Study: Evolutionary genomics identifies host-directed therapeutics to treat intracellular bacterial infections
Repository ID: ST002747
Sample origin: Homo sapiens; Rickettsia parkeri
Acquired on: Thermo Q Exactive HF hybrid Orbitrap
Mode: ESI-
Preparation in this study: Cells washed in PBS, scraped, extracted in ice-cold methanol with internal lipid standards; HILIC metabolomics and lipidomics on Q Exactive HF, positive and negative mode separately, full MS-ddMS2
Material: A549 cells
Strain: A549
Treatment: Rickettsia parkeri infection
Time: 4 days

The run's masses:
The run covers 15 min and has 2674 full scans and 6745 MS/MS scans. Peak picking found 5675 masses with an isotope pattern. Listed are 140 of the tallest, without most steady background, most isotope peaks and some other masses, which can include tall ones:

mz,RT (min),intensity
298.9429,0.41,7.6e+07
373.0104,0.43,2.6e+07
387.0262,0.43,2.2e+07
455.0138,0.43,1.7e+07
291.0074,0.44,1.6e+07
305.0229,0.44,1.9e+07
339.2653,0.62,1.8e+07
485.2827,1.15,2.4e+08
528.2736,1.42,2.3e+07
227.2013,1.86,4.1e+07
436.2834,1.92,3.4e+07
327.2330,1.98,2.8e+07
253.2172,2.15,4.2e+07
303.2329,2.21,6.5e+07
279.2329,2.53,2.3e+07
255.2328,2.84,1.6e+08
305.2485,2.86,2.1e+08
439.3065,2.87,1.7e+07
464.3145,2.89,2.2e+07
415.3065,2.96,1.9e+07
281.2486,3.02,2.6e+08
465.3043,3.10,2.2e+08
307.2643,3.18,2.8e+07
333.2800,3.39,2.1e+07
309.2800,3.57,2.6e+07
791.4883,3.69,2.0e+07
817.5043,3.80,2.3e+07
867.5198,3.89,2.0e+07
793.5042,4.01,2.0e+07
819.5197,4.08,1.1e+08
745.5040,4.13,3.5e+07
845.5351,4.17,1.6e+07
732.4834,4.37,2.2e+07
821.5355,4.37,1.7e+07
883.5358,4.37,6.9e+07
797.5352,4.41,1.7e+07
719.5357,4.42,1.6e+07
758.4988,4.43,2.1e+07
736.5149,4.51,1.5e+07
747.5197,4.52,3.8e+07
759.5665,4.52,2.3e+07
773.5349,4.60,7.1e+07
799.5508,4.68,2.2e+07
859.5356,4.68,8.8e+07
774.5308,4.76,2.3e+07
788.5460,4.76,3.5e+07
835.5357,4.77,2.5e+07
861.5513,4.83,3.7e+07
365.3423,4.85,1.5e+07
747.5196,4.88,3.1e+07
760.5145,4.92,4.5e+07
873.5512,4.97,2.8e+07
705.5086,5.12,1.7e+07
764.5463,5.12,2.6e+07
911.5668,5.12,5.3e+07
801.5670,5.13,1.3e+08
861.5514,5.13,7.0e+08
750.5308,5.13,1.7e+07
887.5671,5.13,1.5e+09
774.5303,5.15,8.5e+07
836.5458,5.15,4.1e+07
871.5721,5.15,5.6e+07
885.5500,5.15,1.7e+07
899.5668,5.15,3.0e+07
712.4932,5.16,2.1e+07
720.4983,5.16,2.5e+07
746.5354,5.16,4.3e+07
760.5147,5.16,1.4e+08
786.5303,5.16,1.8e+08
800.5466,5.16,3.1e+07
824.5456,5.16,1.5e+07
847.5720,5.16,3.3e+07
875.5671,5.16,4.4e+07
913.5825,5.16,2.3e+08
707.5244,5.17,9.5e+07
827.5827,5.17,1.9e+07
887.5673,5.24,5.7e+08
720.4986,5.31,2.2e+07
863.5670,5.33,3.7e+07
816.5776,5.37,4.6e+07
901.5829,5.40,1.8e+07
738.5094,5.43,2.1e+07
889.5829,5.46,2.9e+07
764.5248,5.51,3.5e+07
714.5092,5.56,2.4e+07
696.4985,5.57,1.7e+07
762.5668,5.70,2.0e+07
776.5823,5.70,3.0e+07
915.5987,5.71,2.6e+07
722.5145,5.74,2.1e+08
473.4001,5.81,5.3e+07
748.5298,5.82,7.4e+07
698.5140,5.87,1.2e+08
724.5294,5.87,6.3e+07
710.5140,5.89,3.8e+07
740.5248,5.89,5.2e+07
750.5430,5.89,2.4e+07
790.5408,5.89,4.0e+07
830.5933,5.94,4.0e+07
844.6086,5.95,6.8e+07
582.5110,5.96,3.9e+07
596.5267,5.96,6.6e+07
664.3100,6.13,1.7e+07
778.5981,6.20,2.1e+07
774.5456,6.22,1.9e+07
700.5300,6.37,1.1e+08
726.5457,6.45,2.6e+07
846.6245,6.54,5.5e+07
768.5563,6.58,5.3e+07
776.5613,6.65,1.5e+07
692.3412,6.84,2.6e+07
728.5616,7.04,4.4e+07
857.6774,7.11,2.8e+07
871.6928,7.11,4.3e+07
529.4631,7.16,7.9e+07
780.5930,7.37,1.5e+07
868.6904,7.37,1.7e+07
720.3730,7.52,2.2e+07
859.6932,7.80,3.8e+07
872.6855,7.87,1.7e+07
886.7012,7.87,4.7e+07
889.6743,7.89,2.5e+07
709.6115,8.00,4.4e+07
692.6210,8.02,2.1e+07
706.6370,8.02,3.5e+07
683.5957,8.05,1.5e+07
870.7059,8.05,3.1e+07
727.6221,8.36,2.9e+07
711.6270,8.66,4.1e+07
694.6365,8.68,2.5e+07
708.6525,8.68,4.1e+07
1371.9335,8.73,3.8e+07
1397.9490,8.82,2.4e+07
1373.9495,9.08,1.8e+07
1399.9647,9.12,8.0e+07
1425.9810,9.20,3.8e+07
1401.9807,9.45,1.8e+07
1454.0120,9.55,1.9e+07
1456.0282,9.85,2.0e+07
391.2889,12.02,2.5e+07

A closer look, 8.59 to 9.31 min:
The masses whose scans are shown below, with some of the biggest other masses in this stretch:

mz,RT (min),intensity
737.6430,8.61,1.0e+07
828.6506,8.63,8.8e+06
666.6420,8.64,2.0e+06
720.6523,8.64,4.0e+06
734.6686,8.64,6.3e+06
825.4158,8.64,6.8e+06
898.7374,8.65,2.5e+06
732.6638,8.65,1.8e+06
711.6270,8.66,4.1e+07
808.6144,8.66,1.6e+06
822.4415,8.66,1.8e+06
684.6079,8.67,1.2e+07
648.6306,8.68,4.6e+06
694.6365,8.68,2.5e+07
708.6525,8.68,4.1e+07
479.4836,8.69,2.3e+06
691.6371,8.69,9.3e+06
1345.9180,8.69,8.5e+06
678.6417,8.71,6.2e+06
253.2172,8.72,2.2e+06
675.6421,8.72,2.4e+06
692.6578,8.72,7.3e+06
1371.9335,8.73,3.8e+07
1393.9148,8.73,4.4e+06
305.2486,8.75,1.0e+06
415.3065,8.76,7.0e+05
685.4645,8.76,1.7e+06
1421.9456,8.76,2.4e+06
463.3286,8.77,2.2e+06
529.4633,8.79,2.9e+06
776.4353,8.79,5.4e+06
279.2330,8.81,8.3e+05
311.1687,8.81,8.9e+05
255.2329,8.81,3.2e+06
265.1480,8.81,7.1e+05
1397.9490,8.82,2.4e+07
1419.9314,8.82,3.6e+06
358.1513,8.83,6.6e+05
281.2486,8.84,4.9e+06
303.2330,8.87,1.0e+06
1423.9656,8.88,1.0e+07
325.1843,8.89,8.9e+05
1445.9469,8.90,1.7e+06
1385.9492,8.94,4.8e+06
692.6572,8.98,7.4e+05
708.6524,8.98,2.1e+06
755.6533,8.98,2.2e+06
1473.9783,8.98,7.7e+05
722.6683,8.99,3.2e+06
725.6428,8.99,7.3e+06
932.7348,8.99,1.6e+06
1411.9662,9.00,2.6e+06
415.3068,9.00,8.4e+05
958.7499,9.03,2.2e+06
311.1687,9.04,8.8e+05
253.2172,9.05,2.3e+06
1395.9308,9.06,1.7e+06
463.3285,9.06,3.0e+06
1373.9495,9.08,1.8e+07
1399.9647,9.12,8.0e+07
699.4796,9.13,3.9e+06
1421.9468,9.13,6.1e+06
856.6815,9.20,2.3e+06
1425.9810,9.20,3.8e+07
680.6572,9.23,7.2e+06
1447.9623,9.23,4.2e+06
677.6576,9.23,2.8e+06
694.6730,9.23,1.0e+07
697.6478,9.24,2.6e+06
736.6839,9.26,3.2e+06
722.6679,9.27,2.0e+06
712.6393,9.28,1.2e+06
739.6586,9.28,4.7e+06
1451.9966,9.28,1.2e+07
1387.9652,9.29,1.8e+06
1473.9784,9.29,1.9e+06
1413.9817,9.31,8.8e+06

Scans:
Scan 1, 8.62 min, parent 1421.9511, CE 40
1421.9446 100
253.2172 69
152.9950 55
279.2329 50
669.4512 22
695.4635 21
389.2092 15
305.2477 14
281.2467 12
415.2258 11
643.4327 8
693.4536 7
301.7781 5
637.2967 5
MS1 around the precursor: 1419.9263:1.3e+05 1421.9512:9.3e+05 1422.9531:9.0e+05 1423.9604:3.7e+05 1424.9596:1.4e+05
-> Ion formula probably C79H139O17P2-. Estimated probability 0.80. Class: Glycerophospholipids.
Annotated peaks:
152.9950: C3H6O5P-
253.2172: C16H29O2-
279.2329: C18H31O2-
305.2477: C20H33O2-
389.2092: C19H34O6P-
415.2258: C21H36O6P-
1421.9446: C79H139O17P2- (precursor)

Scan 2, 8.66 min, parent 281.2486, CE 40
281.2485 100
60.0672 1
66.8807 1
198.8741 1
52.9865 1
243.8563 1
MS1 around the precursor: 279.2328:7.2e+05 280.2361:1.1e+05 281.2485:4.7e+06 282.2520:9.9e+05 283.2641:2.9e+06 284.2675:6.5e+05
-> Ion formula probably C18H33O2-. This scan alone may not settle the call.

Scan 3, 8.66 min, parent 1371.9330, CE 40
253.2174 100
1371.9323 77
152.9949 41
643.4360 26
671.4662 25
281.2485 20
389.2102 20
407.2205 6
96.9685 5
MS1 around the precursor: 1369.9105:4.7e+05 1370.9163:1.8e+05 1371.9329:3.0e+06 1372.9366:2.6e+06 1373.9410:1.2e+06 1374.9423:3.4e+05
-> Ion formula probably C75H137O17P2-. Estimated probability 0.61.
Annotated peaks:
152.9949: C3H6O5P-
253.2174: C16H29O2-
281.2485: C18H33O2-
389.2102: C19H34O6P-
407.2205: C19H36O7P-
1371.9323: C75H137O17P2- (precursor)

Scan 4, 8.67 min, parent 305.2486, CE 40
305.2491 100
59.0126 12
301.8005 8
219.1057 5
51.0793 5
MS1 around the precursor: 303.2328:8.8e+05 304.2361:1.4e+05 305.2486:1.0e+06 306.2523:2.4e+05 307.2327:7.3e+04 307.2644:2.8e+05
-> Ion formula probably C20H33O2-. This scan alone may not settle the call.

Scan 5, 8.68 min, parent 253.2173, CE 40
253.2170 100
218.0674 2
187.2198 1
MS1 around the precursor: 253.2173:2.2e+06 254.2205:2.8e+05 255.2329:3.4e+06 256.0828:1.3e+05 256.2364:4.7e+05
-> Ion formula probably C16H29O2-. This scan alone may not settle the call.

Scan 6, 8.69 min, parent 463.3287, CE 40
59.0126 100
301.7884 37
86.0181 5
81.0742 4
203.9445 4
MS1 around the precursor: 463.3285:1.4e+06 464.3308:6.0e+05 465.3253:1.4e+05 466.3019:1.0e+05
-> Ion formula probably C24H47O8-. This scan alone may not settle the call.

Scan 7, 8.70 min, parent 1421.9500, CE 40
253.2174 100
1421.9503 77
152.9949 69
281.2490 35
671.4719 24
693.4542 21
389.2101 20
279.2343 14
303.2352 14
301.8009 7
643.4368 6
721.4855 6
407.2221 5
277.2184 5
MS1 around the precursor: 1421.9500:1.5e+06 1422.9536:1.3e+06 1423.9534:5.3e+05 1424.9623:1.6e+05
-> Ion formula probably C79H139O17P2-. Estimated probability 0.79. Class: Glycerophospholipids. This scan alone may not settle the call.
Annotated peaks:
152.9949: C3H6O5P-
253.2174: C16H29O2-
281.2490: C18H33O2-
389.2101: C19H34O6P-
407.2221: C26H31O4-
1421.9503: C79H139O17P2- (precursor)

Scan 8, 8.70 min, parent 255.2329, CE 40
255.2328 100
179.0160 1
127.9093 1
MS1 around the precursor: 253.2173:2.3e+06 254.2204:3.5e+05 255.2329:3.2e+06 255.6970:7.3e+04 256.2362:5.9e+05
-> Ion formula probably C16H31O2-. This scan alone may not settle the call.

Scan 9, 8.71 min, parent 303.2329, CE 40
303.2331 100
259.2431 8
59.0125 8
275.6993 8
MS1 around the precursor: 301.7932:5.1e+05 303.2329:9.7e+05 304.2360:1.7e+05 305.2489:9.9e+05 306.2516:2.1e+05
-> Composition C20H31O2-; not identified further. This scan alone may not settle the call.

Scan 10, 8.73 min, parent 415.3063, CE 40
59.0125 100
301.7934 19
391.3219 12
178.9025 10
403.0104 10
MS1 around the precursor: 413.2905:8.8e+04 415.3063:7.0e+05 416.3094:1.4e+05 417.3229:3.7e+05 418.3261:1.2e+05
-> Ion formula probably C23H43O6-. This scan alone may not settle the call.

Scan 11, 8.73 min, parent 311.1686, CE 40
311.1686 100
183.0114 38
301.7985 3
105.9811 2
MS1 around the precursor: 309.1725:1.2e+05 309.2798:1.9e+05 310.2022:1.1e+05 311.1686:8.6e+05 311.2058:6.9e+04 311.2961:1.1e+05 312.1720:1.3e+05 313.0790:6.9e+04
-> Likely formula C17H28O3S ([M-H]-, ion C17H27O3S-). Estimated probability 0.92. Class: Benzene and substituted derivatives. This scan alone may not settle the call.
Annotated peaks:
183.0114: C8H7O3S-
311.1686: C17H27O3S- (precursor)
Chance of each structure for C17H28O3S [M-H]-:
12% 4-undecan-3-ylbenzenesulfonic acid, CCCCCCCCC(CC)c1ccc(S(=O)(=O)O)cc1
10% 4-undecan-6-ylbenzenesulfonic acid, CCCCCC(CCCCC)c1ccc(S(=O)(=O)O)cc1
6% C11-LAS, CCCCCCC(CCCC)c1ccc(S(=O)(=O)O)cc1
6% 4-undecan-2-ylbenzenesulfonic acid, CCCCCCCCCC(C)c1ccc(S(=O)(=O)O)cc1
66% something else

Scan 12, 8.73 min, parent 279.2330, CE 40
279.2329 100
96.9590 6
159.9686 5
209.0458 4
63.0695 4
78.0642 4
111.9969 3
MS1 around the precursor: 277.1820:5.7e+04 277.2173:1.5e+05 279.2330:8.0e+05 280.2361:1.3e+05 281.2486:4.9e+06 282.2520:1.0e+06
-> Ion formula probably C18H31O2-. This scan alone may not settle the call.

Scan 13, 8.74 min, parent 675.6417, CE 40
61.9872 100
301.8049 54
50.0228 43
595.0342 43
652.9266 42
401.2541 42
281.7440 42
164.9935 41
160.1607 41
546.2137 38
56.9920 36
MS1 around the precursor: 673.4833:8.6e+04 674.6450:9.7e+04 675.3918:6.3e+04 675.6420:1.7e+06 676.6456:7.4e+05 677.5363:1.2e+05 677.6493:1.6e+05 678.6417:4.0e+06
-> Reads as inorganic or metal-containing ion. This scan alone may not settle the call. Estimated probability 0.78.

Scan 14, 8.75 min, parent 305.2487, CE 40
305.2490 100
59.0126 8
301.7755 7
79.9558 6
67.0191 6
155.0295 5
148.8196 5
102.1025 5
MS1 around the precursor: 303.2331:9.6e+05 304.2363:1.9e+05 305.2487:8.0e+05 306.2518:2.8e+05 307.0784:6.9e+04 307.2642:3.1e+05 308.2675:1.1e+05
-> Ion formula probably C20H33O2-. This scan alone may not settle the call.

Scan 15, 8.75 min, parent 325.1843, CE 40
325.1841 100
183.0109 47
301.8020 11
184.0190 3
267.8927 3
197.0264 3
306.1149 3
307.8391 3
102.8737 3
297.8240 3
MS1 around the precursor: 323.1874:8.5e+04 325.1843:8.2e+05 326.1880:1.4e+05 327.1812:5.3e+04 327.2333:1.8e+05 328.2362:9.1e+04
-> Composition C18H29O3S-; not identified further. This scan alone may not settle the call.

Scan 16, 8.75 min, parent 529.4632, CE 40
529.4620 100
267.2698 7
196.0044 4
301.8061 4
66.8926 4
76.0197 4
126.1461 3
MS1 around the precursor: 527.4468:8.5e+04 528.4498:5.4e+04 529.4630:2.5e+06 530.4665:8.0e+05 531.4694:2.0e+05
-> Ion formula probably C35H61O3-. This scan alone may not settle the call.

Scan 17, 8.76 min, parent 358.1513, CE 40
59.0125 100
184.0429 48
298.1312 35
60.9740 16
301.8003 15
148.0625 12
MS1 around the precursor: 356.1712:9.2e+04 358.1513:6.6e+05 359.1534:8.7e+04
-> Ion formula probably C16H24NO8-.

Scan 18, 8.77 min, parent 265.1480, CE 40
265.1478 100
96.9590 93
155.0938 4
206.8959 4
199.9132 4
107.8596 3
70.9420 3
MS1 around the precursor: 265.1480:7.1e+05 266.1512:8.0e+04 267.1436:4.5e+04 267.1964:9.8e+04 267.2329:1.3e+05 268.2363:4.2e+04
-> Ion formula probably C12H25O4S-. This scan alone may not settle the call.

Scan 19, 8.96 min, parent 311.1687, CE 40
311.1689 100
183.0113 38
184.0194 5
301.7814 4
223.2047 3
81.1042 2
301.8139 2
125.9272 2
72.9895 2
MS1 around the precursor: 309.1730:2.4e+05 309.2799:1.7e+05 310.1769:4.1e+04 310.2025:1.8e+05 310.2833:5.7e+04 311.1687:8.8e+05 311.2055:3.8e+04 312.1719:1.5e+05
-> Likely formula C17H28O3S ([M-H]-, ion C17H27O3S-). This scan alone may not settle the call. Estimated probability 0.82.
Annotated peaks:
183.0113: C8H7O3S-
184.0194: C8H8O3S-•
311.1689: C17H27O3S- (precursor)
Chance of each structure for C17H28O3S [M-H]-:
21% 4-undecan-3-ylbenzenesulfonic acid, CCCCCCCCC(CC)c1ccc(S(=O)(=O)O)cc1
18% C11-LAS, CCCCCCC(CCCC)c1ccc(S(=O)(=O)O)cc1
9% 4-undecylbenzenesulfonic acid, CCCCCCCCCCCc1ccc(S(=O)(=O)O)cc1
4% 4-undecan-2-ylbenzenesulfonic acid, CCCCCCCCCC(C)c1ccc(S(=O)(=O)O)cc1
48% something else

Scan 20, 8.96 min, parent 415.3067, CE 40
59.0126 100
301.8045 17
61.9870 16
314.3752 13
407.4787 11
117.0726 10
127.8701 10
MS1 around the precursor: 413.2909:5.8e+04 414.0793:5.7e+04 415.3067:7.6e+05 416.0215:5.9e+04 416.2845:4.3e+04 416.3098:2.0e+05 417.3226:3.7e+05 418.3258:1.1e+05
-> Ion formula probably C23H43O6-. This scan alone may not settle the call.

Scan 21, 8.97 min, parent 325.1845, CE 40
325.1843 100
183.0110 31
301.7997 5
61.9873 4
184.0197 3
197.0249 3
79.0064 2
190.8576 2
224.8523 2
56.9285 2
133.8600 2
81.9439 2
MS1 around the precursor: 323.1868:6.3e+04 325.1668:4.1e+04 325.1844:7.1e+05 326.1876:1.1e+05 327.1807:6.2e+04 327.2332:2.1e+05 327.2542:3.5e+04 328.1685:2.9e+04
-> Composition C18H29O3S-; not identified further. Estimated probability 0.98. Class: Benzene and substituted derivatives. This scan alone may not settle the call.
Annotated peaks:
183.0110: C8H7O3S-
325.1843: C18H29O3S- (precursor)

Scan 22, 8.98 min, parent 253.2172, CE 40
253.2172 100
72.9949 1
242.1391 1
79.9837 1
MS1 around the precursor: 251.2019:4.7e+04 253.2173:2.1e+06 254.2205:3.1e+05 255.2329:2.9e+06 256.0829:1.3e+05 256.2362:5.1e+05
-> Ion formula probably C16H29O2-. This scan alone may not settle the call.

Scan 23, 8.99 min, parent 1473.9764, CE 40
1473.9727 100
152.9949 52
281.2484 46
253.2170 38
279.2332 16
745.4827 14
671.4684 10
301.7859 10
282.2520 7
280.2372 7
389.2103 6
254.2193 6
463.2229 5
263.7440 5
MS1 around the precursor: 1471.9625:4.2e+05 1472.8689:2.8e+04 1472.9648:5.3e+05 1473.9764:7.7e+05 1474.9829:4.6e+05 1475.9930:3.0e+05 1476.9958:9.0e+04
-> Ion formula probably C83H143O17P2-. Estimated probability 0.72. Class: Glycerophospholipids.
Annotated peaks:
152.9949: C3H6O5P-
253.2170: C16H29O2-
279.2332: C18H31O2-
281.2484: C18H33O2-
389.2103: C19H34O6P-
463.2229: C18H41O9P2-
1473.9727: C83H143O17P2- (precursor)

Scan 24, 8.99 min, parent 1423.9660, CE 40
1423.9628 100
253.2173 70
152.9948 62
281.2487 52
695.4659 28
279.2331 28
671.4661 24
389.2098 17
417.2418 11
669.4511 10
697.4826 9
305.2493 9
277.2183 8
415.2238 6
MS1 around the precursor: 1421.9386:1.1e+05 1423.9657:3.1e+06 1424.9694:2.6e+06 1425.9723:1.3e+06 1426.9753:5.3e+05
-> Ion formula probably C79H141O17P2-. Estimated probability 0.72.
Annotated peaks:
152.9948: C3H6O5P-
253.2173: C16H29O2-
279.2331: C18H31O2-
281.2487: C18H33O2-
305.2493: C20H33O2-
389.2098: C19H34O6P-
417.2418: C21H38O6P-
1423.9628: C79H141O17P2- (precursor)

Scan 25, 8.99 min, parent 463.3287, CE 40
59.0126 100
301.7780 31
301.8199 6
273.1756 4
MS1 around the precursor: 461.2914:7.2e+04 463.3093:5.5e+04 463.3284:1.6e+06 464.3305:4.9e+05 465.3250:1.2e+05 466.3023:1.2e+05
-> Ion formula probably C24H47O8-. This scan alone may not settle the call.

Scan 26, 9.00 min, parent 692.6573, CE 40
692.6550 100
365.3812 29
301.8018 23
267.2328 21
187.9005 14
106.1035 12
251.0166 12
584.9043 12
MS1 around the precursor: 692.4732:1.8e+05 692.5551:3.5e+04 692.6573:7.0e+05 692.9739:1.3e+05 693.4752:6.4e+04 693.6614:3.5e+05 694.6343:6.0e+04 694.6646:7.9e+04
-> Ion formula probably C44H86NO4-. This scan alone may not settle the call.

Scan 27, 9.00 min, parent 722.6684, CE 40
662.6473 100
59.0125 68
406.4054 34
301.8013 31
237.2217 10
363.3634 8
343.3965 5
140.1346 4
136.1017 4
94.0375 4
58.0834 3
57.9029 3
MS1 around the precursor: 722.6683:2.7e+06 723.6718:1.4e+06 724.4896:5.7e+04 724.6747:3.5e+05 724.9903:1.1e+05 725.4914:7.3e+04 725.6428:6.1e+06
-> Composition C45H88NO5-; not identified further.

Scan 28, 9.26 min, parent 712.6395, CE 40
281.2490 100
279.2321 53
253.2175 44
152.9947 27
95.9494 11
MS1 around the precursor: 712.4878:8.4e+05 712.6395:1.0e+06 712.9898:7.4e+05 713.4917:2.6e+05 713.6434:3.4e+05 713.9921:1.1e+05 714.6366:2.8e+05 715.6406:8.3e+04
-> Tentative formulas, best first: C43H87NO4P-, score 0.24; C44H87ClNO3-, score 0.10. The spectrum may be mixed.

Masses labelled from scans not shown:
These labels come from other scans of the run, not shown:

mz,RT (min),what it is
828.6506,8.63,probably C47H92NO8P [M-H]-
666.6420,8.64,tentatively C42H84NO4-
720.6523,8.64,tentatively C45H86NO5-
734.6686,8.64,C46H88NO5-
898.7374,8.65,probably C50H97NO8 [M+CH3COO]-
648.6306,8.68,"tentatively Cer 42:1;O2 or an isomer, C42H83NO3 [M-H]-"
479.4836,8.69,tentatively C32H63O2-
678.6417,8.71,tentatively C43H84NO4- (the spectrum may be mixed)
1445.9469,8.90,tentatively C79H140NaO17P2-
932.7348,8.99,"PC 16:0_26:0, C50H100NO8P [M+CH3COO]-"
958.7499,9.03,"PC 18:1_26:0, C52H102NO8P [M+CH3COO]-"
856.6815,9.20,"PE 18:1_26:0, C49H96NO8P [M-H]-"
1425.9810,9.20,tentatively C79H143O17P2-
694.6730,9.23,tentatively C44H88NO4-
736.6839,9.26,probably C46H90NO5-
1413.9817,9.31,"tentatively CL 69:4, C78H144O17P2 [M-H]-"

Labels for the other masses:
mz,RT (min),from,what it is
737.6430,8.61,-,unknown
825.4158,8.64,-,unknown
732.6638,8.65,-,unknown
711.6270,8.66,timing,probably [M+NO3]- of the molecule that gives 648.6306 (tentatively Cer 42:1;O2 or an isomer)
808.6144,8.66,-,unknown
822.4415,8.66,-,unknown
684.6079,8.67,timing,probably [M+Cl]- of the molecule that gives 648.6306 (tentatively Cer 42:1;O2 or an isomer)
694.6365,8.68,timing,probably [M+HCOO]- of the molecule that gives 648.6306 (tentatively Cer 42:1;O2 or an isomer)
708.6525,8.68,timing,probably [M+CH3COO]- of the molecule that gives 648.6306 (tentatively Cer 42:1;O2 or an isomer)
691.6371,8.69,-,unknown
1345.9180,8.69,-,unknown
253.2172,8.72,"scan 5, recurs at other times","tentatively C16H29O2- (perhaps background, or a peak's tail)"
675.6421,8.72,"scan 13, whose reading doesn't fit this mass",unknown
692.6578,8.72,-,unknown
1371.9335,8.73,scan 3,tentatively C75H137O17P2-
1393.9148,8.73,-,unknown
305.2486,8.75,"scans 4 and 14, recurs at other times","tentatively C20H33O2- (perhaps background, or a peak's tail)"
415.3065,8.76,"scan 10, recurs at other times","tentatively C23H43O6- (perhaps background, or a peak's tail)"
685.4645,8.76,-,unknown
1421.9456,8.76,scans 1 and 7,tentatively C79H139O17P2-
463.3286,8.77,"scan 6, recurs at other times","tentatively C24H47O8- (perhaps background, or a peak's tail)"
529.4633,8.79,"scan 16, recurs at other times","tentatively C35H61O3- (perhaps background, or a peak's tail)"
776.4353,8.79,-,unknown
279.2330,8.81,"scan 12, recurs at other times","tentatively C18H31O2- (perhaps background, or a peak's tail)"
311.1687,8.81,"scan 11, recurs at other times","probably C17H28O3S [M-H]- (perhaps background, or a peak's tail)"
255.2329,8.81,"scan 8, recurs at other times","tentatively C16H31O2- (perhaps background, or a peak's tail)"
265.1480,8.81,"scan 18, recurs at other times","tentatively C12H25O4S- (perhaps background, or a peak's tail)"
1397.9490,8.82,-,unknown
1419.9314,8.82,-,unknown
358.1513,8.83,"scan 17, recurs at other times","tentatively C16H24NO8- (perhaps background, or a peak's tail)"
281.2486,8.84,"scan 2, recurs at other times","tentatively C18H33O2- (perhaps background, or a peak's tail)"
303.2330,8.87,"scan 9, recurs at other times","probably C20H31O2- (perhaps background, or a peak's tail)"
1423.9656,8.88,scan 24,tentatively C79H141O17P2-
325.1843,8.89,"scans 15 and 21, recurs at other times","probably C18H29O3S- (perhaps background, or a peak's tail)"
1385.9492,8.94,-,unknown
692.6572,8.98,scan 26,tentatively C44H86NO4-
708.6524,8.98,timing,probably [M+HCOO]- of the molecule that gives 722.6683 (C43H85NO3)
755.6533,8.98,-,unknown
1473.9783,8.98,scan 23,tentatively C83H143O17P2-
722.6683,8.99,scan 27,"probably C45H88NO5-, which with 708.6524 and 725.6428 fits [M+CH3COO]- of C43H85NO3"
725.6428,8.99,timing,probably [M+NO3]- of the molecule that gives 722.6683 (C43H85NO3)
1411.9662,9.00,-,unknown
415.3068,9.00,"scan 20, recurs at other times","tentatively C23H43O6- (perhaps background, or a peak's tail)"
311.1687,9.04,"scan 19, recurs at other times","probably C17H28O3S [M-H]- (perhaps background, or a peak's tail)"
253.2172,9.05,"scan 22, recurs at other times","tentatively C16H29O2- (perhaps background, or a peak's tail)"
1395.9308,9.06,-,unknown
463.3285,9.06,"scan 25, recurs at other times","tentatively C24H47O8- (perhaps background, or a peak's tail)"
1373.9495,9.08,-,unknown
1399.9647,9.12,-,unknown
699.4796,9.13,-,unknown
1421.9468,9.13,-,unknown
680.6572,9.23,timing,probably [M+HCOO]- of the molecule that gives 694.6730 (tentatively C42H85NO2)
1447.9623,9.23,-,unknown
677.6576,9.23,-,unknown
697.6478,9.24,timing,probably [M+NO3]- of the molecule that gives 694.6730 (tentatively C42H85NO2)
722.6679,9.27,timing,probably [M+HCOO]- of the molecule that gives 736.6839 (C44H87NO3)
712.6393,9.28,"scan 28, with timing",probably [M+Cl]- of the molecule that gives 736.6839 (C44H87NO3)
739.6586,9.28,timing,probably [M+NO3]- of the molecule that gives 736.6839 (C44H87NO3)
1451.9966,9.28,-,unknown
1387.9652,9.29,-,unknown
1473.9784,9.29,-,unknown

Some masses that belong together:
- At 8.68 min, 5 masses probably come from one molecule, tentatively Cer 42:1;O2 or an isomer (C42H83NO3): 648.6306 [M-H]-, 694.6365 [M+HCOO]-, 708.6525 [M+CH3COO]-, 684.6079 [M+Cl]- and 711.6270 [M+NO3]-.
- At 8.99 min, 3 masses probably come from one molecule, C43H85NO3: 722.6683 [M+CH3COO]-, 708.6524 [M+HCOO]- and 725.6428 [M+NO3]-.
- At 9.23 min, 3 masses probably come from one molecule, C42H85NO2: 694.6730 [M+CH3COO]-, 680.6572 [M+HCOO]- and 697.6478 [M+NO3]-.
- At 9.26 min, 4 masses probably come from one molecule, C44H87NO3: 736.6839 [M+CH3COO]-, 722.6679 [M+HCOO]-, 712.6393 [M+Cl]- and 739.6586 [M+NO3]-.